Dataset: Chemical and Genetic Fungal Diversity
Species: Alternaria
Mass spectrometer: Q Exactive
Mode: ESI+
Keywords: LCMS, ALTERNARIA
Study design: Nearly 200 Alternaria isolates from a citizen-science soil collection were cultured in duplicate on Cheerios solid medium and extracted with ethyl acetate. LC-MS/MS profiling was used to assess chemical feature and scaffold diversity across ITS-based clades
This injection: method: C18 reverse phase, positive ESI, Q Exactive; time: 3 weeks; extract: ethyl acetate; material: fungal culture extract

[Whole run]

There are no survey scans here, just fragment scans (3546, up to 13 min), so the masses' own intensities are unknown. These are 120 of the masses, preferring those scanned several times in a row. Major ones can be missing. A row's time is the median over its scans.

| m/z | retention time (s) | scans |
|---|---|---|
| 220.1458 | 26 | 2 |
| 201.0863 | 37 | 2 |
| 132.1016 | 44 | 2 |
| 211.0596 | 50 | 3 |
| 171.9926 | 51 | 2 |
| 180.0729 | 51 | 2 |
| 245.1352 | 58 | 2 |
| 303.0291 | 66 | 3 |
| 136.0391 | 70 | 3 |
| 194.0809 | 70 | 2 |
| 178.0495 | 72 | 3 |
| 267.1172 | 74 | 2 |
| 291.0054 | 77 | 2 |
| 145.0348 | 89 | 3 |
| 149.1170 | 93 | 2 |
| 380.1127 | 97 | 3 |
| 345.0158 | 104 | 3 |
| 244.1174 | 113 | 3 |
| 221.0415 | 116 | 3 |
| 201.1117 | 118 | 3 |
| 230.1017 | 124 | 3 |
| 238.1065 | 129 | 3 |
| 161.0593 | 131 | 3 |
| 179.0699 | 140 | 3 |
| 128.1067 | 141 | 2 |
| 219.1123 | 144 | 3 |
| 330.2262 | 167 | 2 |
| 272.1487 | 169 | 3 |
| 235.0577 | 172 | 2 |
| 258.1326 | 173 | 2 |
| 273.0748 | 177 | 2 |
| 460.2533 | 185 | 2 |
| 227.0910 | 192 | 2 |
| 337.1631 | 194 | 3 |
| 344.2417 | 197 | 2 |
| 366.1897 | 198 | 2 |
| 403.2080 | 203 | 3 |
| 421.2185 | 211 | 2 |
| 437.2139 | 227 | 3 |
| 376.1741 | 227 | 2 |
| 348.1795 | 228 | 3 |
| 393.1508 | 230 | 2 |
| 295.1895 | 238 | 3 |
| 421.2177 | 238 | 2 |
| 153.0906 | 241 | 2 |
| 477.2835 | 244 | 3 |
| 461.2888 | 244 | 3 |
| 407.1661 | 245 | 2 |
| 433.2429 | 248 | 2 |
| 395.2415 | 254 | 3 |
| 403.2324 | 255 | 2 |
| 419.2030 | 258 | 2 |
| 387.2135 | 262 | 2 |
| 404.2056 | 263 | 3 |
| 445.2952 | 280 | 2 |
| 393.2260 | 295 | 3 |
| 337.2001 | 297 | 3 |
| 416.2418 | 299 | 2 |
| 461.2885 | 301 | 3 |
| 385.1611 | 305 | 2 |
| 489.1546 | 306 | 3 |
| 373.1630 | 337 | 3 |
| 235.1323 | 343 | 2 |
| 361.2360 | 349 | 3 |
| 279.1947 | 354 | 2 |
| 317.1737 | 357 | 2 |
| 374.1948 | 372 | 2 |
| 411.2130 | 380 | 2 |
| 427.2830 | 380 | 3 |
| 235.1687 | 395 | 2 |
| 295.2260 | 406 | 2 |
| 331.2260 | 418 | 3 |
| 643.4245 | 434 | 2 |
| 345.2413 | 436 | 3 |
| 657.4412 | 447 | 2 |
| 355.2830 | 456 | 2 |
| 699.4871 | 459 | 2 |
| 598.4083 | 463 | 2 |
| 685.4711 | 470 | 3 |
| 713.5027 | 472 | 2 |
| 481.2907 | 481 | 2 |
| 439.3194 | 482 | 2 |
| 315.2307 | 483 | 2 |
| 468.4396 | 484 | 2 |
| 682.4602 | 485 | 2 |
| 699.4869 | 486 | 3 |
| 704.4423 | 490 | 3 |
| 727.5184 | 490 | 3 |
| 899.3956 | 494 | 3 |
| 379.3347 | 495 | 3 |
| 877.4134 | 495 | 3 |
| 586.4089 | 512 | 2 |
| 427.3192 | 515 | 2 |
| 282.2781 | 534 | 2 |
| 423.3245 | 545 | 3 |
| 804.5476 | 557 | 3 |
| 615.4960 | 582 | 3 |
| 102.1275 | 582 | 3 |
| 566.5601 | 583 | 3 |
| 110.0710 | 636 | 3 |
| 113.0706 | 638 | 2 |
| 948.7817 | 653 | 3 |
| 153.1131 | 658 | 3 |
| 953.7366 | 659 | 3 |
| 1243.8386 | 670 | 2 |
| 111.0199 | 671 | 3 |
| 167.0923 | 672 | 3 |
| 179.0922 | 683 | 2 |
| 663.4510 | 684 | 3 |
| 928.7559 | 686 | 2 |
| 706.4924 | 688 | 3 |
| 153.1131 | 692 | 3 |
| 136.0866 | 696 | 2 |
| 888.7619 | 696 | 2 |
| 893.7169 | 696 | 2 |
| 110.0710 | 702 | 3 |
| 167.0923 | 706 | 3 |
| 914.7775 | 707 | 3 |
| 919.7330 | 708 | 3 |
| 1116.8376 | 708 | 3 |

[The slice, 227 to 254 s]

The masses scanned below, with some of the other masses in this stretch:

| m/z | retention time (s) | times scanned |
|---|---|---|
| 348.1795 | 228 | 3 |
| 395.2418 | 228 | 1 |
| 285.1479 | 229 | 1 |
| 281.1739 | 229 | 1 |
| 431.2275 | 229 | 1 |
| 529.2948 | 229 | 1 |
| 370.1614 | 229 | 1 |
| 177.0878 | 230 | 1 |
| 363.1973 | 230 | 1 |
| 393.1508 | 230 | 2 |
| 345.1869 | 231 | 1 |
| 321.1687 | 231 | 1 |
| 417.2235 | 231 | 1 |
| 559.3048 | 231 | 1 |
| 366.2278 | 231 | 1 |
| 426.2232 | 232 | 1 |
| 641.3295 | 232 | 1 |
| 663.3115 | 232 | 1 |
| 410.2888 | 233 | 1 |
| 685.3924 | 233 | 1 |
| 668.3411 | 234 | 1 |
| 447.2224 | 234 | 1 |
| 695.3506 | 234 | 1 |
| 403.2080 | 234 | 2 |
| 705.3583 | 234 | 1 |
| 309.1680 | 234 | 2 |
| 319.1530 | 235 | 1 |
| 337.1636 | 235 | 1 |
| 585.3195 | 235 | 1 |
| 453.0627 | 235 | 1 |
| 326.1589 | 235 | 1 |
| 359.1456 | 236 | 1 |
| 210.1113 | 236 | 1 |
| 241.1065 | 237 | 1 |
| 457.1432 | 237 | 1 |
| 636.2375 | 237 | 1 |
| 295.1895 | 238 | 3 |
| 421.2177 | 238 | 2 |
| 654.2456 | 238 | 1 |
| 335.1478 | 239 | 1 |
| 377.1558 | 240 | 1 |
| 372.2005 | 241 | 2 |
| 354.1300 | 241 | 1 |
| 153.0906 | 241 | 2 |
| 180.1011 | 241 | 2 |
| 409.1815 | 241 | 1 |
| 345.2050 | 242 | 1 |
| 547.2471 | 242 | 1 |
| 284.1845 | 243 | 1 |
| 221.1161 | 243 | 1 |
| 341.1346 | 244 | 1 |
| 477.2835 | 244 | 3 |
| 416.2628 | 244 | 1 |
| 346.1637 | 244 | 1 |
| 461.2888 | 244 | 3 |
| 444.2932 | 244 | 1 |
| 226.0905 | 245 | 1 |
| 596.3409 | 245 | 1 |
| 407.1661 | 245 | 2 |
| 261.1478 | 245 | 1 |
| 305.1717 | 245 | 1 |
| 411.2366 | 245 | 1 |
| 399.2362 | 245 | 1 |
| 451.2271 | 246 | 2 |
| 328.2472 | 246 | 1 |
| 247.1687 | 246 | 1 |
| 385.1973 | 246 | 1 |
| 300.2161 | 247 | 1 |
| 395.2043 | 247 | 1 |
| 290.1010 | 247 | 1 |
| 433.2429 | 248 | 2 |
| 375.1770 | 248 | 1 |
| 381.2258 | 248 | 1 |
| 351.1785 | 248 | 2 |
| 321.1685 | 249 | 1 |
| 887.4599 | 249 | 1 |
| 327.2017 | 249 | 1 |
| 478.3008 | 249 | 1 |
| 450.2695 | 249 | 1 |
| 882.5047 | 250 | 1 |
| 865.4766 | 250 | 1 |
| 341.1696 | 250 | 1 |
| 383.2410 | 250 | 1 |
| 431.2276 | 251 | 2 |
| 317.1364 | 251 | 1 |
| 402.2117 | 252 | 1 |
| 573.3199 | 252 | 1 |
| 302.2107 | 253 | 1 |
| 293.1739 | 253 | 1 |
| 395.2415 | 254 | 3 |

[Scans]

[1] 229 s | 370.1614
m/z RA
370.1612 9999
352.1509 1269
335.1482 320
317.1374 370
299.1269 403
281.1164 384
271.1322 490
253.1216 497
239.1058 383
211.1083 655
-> Ion formula probably C19H25NNaO5+. (p = 0.65).
Annotated peaks:
370.1612: C19H25NNaO5+ (precursor)
352.1509: C19H23NNaO4+ (loss of H2O)
317.1374: C18H21O5+ (loss of CH4NNa)
299.1269: C18H19O4+
281.1164: C18H17O3+
271.1322: C17H19O3+ (loss of C2H6NNaO2)
253.1216: C17H17O2+
239.1058: C16H15O2+
211.1083: C13H16NaO+ (loss of C6H9NO4)

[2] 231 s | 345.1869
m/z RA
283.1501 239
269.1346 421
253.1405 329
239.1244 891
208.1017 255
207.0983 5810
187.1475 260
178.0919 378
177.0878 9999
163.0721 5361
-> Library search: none. No formula scored well.

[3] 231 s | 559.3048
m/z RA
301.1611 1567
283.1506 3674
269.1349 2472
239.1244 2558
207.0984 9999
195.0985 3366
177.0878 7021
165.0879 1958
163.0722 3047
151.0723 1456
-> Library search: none. No formula scored well.

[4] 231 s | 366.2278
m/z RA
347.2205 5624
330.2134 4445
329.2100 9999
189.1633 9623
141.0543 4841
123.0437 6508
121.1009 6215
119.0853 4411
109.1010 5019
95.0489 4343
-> Likely formula C20H28O5 ([M+NH4]+, ion C20H32NO5+). (p = 0.74).
Annotated peaks:
189.1633: C14H21+ (loss of C6H11NO5)
141.0543: C7H9O3+
123.0437: C7H7O2+
121.1009: C9H13+
119.0853: C9H11+
109.1010: C8H13+
95.0489: C6H7O+

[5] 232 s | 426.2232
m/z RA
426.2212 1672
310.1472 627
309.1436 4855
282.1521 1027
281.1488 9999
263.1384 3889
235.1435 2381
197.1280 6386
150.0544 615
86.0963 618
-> Ion formula probably C20H32N3O7+. (p = 0.77).
Annotated peaks:
426.2212: C20H32N3O7+ (precursor)
309.1436: C15H21N2O5+ (loss of C5H11NO2)
281.1488: C14H21N2O4+ (loss of C6H11NO3)
263.1384: C14H19N2O3+ (loss of C6H13NO4)
235.1435: C13H19N2O2+ (loss of C7H13NO5)
197.1280: C10H17N2O2+
150.0544: C8H8NO2+
86.0963: C5H12N+

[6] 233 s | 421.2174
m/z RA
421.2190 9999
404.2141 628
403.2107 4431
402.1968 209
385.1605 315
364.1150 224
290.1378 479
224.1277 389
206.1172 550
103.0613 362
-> Ion formula probably C21H34NaO7+. A better scan would help confirm this.

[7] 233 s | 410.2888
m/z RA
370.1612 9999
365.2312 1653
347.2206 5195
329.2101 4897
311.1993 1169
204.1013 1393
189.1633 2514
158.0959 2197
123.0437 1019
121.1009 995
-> Ion formula probably C23H40NO5+. (p = 0.77).
Annotated peaks:
365.2312: C21H33O5+ (loss of C2H7N)
347.2206: C21H31O4+
329.2101: C21H29O3+
311.1993: C21H27O2+
204.1013: C12H14NO2+
189.1633: C14H21+
158.0959: C11H12N+
123.0437: C7H7O2+
121.1009: C9H13+

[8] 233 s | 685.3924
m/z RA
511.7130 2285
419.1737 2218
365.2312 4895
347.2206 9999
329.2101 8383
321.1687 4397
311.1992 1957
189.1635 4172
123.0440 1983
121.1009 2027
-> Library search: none. No formula scored well. By mass alone: 123.0440 C7H7O2+, 121.1009 C9H13+.

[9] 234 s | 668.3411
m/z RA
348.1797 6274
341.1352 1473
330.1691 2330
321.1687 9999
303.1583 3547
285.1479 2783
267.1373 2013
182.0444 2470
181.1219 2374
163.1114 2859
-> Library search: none. Formula candidates: C37H50NO10+ 0.54. If C37H50NO10+: peaks explained: 348.1797 C19H26NO5+, 330.1691 C19H24NO4+, 321.1687 C18H25O5+, 303.1583 C18H23O4+, 285.1479 C18H21O3+, 267.1373 C18H19O2+, 182.0444 C8H8NO4+, 181.1219 C11H17O2+, 163.1114 C11H15O+.

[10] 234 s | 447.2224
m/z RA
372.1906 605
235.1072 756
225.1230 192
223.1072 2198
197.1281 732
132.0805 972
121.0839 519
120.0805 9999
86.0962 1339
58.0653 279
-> Likely formula C22H30N4O6 ([M+H]+, ion C22H31N4O6+). (p = 0.77). Likely class: Polypeptides.
Annotated peaks:
372.1906: C20H26N3O4+ (loss of C2H5NO2)
235.1072: C12H15N2O3+
223.1072: C11H15N2O3+
197.1281: C10H17N2O2+
132.0805: C9H10N+
120.0805: C8H10N+
86.0962: C5H12N+

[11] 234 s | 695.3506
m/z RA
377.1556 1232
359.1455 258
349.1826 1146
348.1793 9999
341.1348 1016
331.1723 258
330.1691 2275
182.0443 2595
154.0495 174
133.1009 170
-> Ion formula probably C38H51N2O10+. (p = 0.53).
Annotated peaks:
377.1556: C15H25N2O9+
348.1793: C19H26NO5+
341.1348: C15H21N2O7+
330.1691: C19H24NO4+
182.0443: C8H8NO4+

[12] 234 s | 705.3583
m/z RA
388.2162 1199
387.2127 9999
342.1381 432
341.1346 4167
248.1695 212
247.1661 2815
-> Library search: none. Formula candidates: C39H54NaO10+ 0.55. Top candidate: [M+Na]+ of C39H54O10. If C39H54NaO10+: fragment formulas: 387.2127 C21H32NaO5+, 341.1346 C18H22NaO5+, 247.1661 C14H24NaO2+.

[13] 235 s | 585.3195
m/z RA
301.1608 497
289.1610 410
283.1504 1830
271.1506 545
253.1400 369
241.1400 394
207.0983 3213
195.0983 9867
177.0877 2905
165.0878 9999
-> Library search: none. No formula scored well.

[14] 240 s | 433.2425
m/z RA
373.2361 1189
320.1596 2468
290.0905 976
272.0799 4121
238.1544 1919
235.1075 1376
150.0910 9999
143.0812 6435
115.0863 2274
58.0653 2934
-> Likely formula C22H32N4O5 ([M+H]+, ion C22H33N4O5+). (p = 0.98). Likely class: Carboxylic acids and derivatives.
Annotated peaks:
373.2361: C21H31N3O3+•
320.1596: C16H22N3O4+ (loss of C6H11NO)
238.1544: C12H20N3O2+ (loss of C10H13NO3)
235.1075: C12H15N2O3+ (loss of C10H18N2O2)
150.0910: C9H12NO+
143.0812: C6H11N2O2+
115.0863: C5H11N2O+
58.0653: C3H8N+
Ranked candidates for C22H32N4O5 [M+H]+:
CC(C)CC1NC(=O)C(C)N(C)C(=O)CNC(=O)C(C(O)c2ccccc2)N(C)C1=O (6%)
CC(C)CC1NC(=O)C(C)N(C)C(=O)CNC(=O)C(Cc2ccc(O)cc2)N(C)C1=O (in silico) (4%)
something else (90%)

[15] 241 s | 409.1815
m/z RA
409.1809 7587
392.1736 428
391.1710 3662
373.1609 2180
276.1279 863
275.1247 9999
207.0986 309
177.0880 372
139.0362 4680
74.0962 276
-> Likely formula C19H30O8 ([M+Na]+, ion C19H30NaO8+). (p = 0.83).
Annotated peaks:
409.1809: C19H30NaO8+ (precursor)
391.1710: C19H28NaO7+ (loss of H2O)
275.1247: C14H20NaO4+ (loss of C5H10O4)
139.0362: C5H8NaO3+

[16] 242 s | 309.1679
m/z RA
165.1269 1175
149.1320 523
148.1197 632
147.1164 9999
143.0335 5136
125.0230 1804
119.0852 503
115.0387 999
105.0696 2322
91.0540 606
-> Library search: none. Formula candidates: C17H25O5+ 0.82. If C17H25O5+: fragments: 165.1269 C11H17O+, 149.1320 C11H17+, 147.1164 C11H15+, 143.0335 C6H7O4+, 125.0230 C6H5O3+, 119.0852 C9H11+, 115.0387 C5H7O3+, 105.0696 C8H9+, 91.0540 C7H7+. Precursor loses C6H10O5 to 147.1164.

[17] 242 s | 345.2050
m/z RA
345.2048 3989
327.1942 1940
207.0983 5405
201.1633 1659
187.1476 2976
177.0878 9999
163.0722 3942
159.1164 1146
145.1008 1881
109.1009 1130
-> The ion is C21H29O4+. Much of the strong signal is not assigned to this ion.

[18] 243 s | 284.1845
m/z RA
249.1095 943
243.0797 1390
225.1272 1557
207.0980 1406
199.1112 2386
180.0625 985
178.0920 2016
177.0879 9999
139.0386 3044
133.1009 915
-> Likely formula C15H22O4 ([M+NH4]+, ion C15H26NO4+). Much of the strong signal is not assigned to this ion.

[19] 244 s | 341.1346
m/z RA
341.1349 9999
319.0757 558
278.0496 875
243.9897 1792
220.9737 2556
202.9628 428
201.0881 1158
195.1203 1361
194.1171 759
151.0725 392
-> The ion is C18H22NaO5+. Another ion of the same compound would help confirm this.

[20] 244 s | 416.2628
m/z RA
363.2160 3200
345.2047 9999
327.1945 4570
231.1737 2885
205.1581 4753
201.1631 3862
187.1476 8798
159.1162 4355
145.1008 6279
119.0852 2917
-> Likely formula C21H34O7 ([M+NH4]+, ion C21H38NO7+). (p = 0.80).
Annotated peaks:
363.2160: C21H31O5+ (loss of 2 H2O + NH3)
345.2047: C21H29O4+
327.1945: C21H27O3+
205.1581: C14H21O+
201.1631: C15H21+
187.1476: C14H19+
159.1162: C12H15+
145.1008: C11H13+
119.0852: C9H11+

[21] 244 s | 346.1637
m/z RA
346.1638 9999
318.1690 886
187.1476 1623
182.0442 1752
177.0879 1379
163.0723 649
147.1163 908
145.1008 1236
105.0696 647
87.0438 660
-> Likely formula C19H23NO5 ([M+H]+, ion C19H24NO5+). (p = 0.82).
Annotated peaks:
346.1638: C19H24NO5+ (precursor)
318.1690: C18H24NO4+ (loss of CO)
187.1476: C14H19+ (loss of C5H5NO5)
182.0442: C8H8NO4+ (loss of C11H16O)
147.1163: C11H15+ (loss of C8H9NO5)
145.1008: C11H13+
105.0696: C8H9+
87.0438: C4H7O2+

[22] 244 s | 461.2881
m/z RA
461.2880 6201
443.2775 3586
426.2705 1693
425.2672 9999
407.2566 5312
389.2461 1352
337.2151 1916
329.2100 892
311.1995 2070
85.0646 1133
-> Likely formula C27H40O6 ([M+H]+, ion C27H41O6+). (p = 0.79).
Annotated peaks:
461.2880: C27H41O6+ (precursor)
443.2775: C27H39O5+ (loss of H2O)
425.2672: C27H37O4+ (loss of 2 H2O)
407.2566: C27H35O3+ (loss of 3 H2O)
389.2461: C27H33O2+
329.2100: C21H29O3+ (loss of C6H12O3)
311.1995: C21H27O2+ (loss of C6H14O4)
85.0646: C5H9O+

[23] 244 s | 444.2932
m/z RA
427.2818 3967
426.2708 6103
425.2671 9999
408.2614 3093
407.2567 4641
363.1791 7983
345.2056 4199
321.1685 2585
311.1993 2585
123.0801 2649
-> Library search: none. No formula scored well. By mass alone: 123.0801 C8H11O+.

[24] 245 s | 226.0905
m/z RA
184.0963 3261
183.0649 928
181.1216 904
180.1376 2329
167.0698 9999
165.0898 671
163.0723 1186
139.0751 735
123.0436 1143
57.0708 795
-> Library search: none. No formula scored well. By mass alone: 123.0436 C7H7O2+.

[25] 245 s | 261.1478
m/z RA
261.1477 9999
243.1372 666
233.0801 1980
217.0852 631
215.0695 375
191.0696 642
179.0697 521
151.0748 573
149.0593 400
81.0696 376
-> The ion is C16H21O3+. (p = 0.99).
Annotated peaks:
261.1477: C16H21O3+ (precursor)
243.1372: C16H19O2+ (loss of H2O)
217.0852: C13H13O3+ (loss of C3H8)
191.0696: C11H11O3+ (loss of C5H10)
179.0697: C10H11O3+ (loss of C6H10)
151.0748: C9H11O2+ (loss of C7H10O)
149.0593: C9H9O2+ (loss of C7H12O)
81.0696: C6H9+ (loss of C10H12O3)
Ranked candidates for C16H20O3 [M+H]+:
CC1(C)CCCC2(C)C(c3ccoc3)C(=O)C3OC312 (26%)
CC1=C2C3=C(C)C(=O)OC3(C)CCC(C)C2CC1=O (6%)
something else (68%)

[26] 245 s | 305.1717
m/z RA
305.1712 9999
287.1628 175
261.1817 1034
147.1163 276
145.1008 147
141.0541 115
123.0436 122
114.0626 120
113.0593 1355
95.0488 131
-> Ion formula probably C16H26NaO4+. (p = 0.68).
Annotated peaks:
305.1712: C16H26NaO4+ (precursor)
261.1817: C15H26NaO2+ (loss of CO2)
147.1163: C11H15+ (loss of C5H11NaO4)
145.1008: C11H13+
141.0541: C7H9O3+ (loss of C9H17NaO)
123.0436: C7H7O2+ (loss of C9H19NaO2)
113.0593: C6H9O2+ (loss of C10H17NaO2)
95.0488: C6H7O+

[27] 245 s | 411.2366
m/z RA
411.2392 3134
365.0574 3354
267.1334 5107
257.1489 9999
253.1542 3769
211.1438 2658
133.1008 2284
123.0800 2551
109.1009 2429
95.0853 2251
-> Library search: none. No formula scored well. By mass alone: 133.1008 C10H13+, 123.0800 C8H11O+, 109.1009 C8H13+, 95.0853 C7H11+.

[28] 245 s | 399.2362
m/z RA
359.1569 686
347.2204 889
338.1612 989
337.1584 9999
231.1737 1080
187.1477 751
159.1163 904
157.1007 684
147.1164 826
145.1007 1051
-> Ion formula probably C21H35O7+. A better scan would help confirm this. Much of the strong signal is not assigned to this ion.

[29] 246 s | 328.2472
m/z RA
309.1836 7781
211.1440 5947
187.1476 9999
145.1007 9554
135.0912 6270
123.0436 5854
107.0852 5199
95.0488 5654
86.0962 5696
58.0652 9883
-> Ion formula probably C18H34NO4+. (p = 0.73).
Annotated peaks:
145.1007: C11H13+
123.0436: C7H7O2+
107.0852: C8H11+
95.0488: C6H7O+

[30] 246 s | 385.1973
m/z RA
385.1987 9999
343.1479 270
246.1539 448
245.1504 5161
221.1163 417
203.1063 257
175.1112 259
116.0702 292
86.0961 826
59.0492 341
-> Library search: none. No formula scored well. By mass alone: 116.0702 C5H10NO2+, 86.0961 C5H12N+, 59.0492 C3H7O+. Often a marker: 86.0961 (leucine or isoleucine immonium); isomers are possible.

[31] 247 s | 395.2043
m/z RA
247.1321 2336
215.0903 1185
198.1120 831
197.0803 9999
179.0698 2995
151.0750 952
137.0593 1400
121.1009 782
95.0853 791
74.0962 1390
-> Likely formula C21H30O7 ([M+H]+, ion C21H31O7+). A better scan would help confirm this. (p = 0.80).
Annotated peaks:
247.1321: C15H19O3+ (loss of C6H12O4)
215.0903: C10H15O5+ (loss of C11H16O2)
197.0803: C10H13O4+ (loss of C11H18O3)
179.0698: C10H11O3+
151.0750: C9H11O2+
137.0593: C8H9O2+
121.1009: C9H13+
95.0853: C7H11+
Ranked candidates for C21H30O7 [M+H]+:
Emerone C, Cc1oc(=O)c2c(c1C)OC1(C)C(C2)C(C)C(C)(O)OC1C(O)C(=O)C(C)C (28%)
something else (72%)

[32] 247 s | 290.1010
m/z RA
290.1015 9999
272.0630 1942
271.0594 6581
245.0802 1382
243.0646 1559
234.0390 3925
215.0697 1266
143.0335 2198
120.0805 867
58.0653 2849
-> The ion is C15H16NO5+. A better scan would help confirm this. (p = 0.91).
Annotated peaks:
290.1015: C15H16NO5+ (precursor)
245.0802: C14H13O4+ (loss of CH3NO)
243.0646: C14H11O4+ (loss of CH5NO)
234.0390: C11H8NO5+ (loss of C4H8)
215.0697: C13H11O3+ (loss of C2H5NO2)
143.0335: C6H7O4+ (loss of C9H9NO)
120.0805: C8H10N+ (loss of C7H6O5)
58.0653: C3H8N+

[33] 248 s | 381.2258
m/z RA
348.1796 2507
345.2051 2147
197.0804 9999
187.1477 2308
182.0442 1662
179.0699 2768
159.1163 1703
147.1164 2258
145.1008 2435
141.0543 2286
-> Comes out with scan 20, and together they fit one molecule, C21H34O7, as [M+NH4]+ there and [M+H-H2O]+ here. The ion is then C21H33O6+.
Annotated peaks:
345.2051: C21H29O4+ (loss of 2 H2O)
197.0804: C10H13O4+ (loss of C11H20O2)
187.1477: C14H19+ (loss of C7H14O6)
179.0699: C10H11O3+
159.1163: C12H15+
147.1164: C11H15+
145.1008: C11H13+
141.0543: C7H9O3+

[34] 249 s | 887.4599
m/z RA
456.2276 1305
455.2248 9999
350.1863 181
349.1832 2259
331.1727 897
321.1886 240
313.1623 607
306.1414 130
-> Elutes with scan 14, and together they fit one molecule, C22H32N4O5, as [M+H]+ there and [2M+Na]+ here. [2M+Na]+ of C22H32N4O5; a weak lead is CC(C)CC1NC(=O)C(C)N(C)C(=O)CNC(=O)C(C(O)c2ccccc2)N(C)C1=O or something close to it. Another ion of the same compound would help confirm this. (p = 0.51)

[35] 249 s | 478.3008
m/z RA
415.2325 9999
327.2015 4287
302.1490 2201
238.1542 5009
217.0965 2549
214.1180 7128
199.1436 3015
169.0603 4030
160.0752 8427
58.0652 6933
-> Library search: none. Formula candidates: C24H40N5O5+ 0.21. By mass alone: 169.0603 C7H9N2O3+, 58.0652 C3H8N+.

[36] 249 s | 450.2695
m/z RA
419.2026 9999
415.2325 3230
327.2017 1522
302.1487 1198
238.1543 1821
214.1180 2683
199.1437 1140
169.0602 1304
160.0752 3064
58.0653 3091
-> Comes out with scan 34, and the two masses fit one molecule, C22H32N4O5, as [2M+Na]+ there and [M+NH4]+ here. The ion is then C22H36N5O5+.
Annotated peaks:
415.2325: C22H31N4O4+ (loss of H2O + NH3)
327.2017: C15H27N4O4+ (loss of C7H9NO)
302.1487: C16H20N3O3+ (loss of C6H16N2O2)
238.1543: C12H20N3O2+
214.1180: C9H16N3O3+
199.1437: C10H19N2O2+
169.0602: C7H9N2O3+
160.0752: C10H10NO+
58.0653: C3H8N+

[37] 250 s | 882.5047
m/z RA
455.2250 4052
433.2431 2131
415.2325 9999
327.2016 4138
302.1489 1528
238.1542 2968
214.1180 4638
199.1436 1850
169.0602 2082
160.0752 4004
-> Elutes with scan 34, and the two masses fit one molecule, C22H32N4O5, as [2M+Na]+ there and [2M+NH4]+ here. [2M+NH4]+ of C22H32N4O5; a weak lead is CC(C)CC1NC(=O)C(C)N(C)C(=O)CNC(=O)C(C(O)c2ccccc2)N(C)C1=O or something close to it. Another ion of the same compound would help confirm this. (p = 0.50).
Annotated peaks:
302.1489: C16H20N3O3+
238.1542: C12H20N3O2+
214.1180: C9H16N3O3+
199.1436: C10H19N2O2+
169.0602: C7H9N2O3+
160.0752: C10H10NO+

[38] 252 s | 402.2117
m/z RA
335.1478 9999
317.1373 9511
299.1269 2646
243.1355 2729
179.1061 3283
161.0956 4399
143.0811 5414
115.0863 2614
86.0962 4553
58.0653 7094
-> The ion is C19H32NO8+. (p = 0.98).
Annotated peaks:
335.1478: C18H23O6+
317.1373: C18H21O5+
299.1269: C18H19O4+
179.1061: C11H15O2+
161.0956: C11H13O+

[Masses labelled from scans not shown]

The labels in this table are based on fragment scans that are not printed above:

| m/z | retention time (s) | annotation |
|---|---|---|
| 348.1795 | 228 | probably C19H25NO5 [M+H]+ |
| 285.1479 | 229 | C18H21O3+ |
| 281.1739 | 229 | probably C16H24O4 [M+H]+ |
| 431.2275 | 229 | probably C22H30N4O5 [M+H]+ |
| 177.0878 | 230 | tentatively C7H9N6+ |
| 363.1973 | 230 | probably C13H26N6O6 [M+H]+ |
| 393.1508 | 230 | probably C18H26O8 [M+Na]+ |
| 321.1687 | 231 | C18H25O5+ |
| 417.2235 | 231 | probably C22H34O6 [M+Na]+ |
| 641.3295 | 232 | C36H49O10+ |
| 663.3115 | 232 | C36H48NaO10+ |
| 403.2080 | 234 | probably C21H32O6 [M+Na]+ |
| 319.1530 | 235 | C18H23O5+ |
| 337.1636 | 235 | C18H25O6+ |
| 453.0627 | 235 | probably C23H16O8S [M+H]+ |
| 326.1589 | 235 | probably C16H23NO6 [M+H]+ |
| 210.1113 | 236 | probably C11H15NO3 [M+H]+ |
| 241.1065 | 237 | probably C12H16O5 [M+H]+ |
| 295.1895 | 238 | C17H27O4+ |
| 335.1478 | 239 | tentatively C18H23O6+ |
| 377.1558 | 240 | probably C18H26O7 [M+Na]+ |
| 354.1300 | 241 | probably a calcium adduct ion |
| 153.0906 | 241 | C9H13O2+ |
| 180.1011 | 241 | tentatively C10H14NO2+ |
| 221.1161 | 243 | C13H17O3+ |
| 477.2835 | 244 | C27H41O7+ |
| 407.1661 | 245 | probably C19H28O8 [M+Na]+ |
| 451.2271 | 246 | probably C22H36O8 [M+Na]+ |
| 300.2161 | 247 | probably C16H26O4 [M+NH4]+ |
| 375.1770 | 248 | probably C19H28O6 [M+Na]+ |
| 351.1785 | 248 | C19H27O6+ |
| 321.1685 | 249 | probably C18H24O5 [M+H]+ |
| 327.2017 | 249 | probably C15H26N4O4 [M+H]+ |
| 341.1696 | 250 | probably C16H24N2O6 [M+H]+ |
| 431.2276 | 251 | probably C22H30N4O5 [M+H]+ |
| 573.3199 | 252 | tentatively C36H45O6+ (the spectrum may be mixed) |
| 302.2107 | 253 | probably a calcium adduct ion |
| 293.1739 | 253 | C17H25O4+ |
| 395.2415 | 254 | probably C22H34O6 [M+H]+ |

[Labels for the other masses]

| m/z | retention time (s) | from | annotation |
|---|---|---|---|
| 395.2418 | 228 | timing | probably [M+H]+ of the molecule that gives 417.2235 (C22H34O6) |
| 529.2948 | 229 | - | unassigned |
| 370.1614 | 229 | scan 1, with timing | probably [M+Na]+ of the molecule that gives 348.1795 (C19H25NO5) |
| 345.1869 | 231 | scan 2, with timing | probably [M+H-H2O]+ of the molecule that gives 363.1973 (C13H26N6O6) |
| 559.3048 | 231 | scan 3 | unassigned |
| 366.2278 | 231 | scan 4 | probably C20H28O5 [M+NH4]+ |
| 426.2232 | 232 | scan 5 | tentatively C20H32N3O7+ |
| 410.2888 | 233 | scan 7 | tentatively C23H40NO5+ |
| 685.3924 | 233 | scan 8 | unassigned |
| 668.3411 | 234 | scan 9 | unassigned |
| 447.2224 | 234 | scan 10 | probably C22H30N4O6 [M+H]+ |
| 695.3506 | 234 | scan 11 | tentatively C38H51N2O10+ |
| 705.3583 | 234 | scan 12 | unassigned |
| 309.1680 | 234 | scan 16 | unassigned |
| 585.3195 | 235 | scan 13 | unassigned |
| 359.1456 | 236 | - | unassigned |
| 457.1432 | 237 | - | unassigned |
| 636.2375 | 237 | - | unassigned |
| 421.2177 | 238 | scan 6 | tentatively C21H34NaO7+ |
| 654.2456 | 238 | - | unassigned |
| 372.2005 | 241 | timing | probably [M+NH4]+ of the molecule that gives 377.1558 (C18H26O7) |
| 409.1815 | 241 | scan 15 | probably C19H30O8 [M+Na]+ |
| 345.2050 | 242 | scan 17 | probably C21H29O4+ (the spectrum may be mixed) |
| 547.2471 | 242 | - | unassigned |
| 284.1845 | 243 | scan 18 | probably C15H22O4 [M+NH4]+ (the spectrum may be mixed) |
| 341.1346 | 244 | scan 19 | probably C18H22NaO5+ |
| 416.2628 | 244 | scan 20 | probably C21H34O7 [M+NH4]+ |
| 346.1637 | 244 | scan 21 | probably C19H23NO5 [M+H]+ |
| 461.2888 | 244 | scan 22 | probably C27H40O6 [M+H]+ |
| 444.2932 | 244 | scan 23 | unassigned |
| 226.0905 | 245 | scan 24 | unassigned |
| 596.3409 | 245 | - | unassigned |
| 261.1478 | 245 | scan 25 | C16H21O3+ |
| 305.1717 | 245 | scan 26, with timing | probably [M+Na]+ of the molecule that gives 300.2161 (C16H26O4) |
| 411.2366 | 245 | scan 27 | unassigned |
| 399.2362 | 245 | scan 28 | tentatively C21H35O7+ (the spectrum may be mixed) |
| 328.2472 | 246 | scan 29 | tentatively C18H34NO4+ |
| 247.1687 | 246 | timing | probably [M+H-2H2O]+ of the molecule that gives 300.2161 (C16H26O4) |
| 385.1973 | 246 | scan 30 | unassigned |
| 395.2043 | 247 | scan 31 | probably C21H30O7 [M+H]+ |
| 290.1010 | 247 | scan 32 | probably C15H16NO5+ |
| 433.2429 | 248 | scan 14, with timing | probably [M+H]+ of the molecule that gives 882.5047 (C22H32N4O5) |
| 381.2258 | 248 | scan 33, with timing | probably [M+H-H2O]+ of the molecule that gives 416.2628 (C21H34O7) |
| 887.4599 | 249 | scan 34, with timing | probably [2M+Na]+ of the molecule that gives 882.5047 (C22H32N4O5) |
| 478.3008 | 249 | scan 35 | unassigned |
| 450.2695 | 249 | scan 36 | tentatively C22H36N5O5+ |
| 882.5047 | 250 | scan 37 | tentatively CC(C)CC1NC(=O)C(C)N(C)C(=O)CNC(=O)C(C(O)c2ccccc2)N(C)C1=O or an isomer, C22H32N4O5 [2M+NH4]+ |
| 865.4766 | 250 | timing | probably [2M+H]+ of the molecule that gives 882.5047 (C22H32N4O5) |
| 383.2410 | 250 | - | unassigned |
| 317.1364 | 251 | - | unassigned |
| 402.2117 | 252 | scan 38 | C19H32NO8+ |

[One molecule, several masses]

- At 228 s, 2 masses probably come from one molecule, C19H25NO5: 348.1795 [M+H]+ and 370.1614 [M+Na]+.
- At 230 s, 2 masses probably come from one molecule, C13H26N6O6: 363.1973 [M+H]+ and 345.1869 [M+H-H2O]+.
- At 231 s, 2 masses probably come from one molecule, C22H34O6: 417.2235 [M+Na]+ and 395.2418 [M+H]+.
- At 240 s, 2 masses probably come from one molecule, C18H26O7: 377.1558 [M+Na]+ and 372.2005 [M+NH4]+.
- At 244 s, 2 masses probably come from one molecule, C21H34O7: 416.2628 [M+NH4]+ and 381.2258 [M+H-H2O]+.
- At 247 s, 3 masses probably come from one molecule, C16H26O4: 300.2161 [M+NH4]+, 305.1717 [M+Na]+ and 247.1687 [M+H-2H2O]+.
- At 250 s, 4 masses probably come from one molecule, tentatively CC(C)CC1NC(=O)C(C)N(C)C(=O)CNC(=O)C(C(O)c2ccccc2)N(C)C1=O or an isomer (C22H32N4O5): 882.5047 [2M+NH4]+, 433.2429 [M+H]+, 865.4766 [2M+H]+ and 887.4599 [2M+Na]+.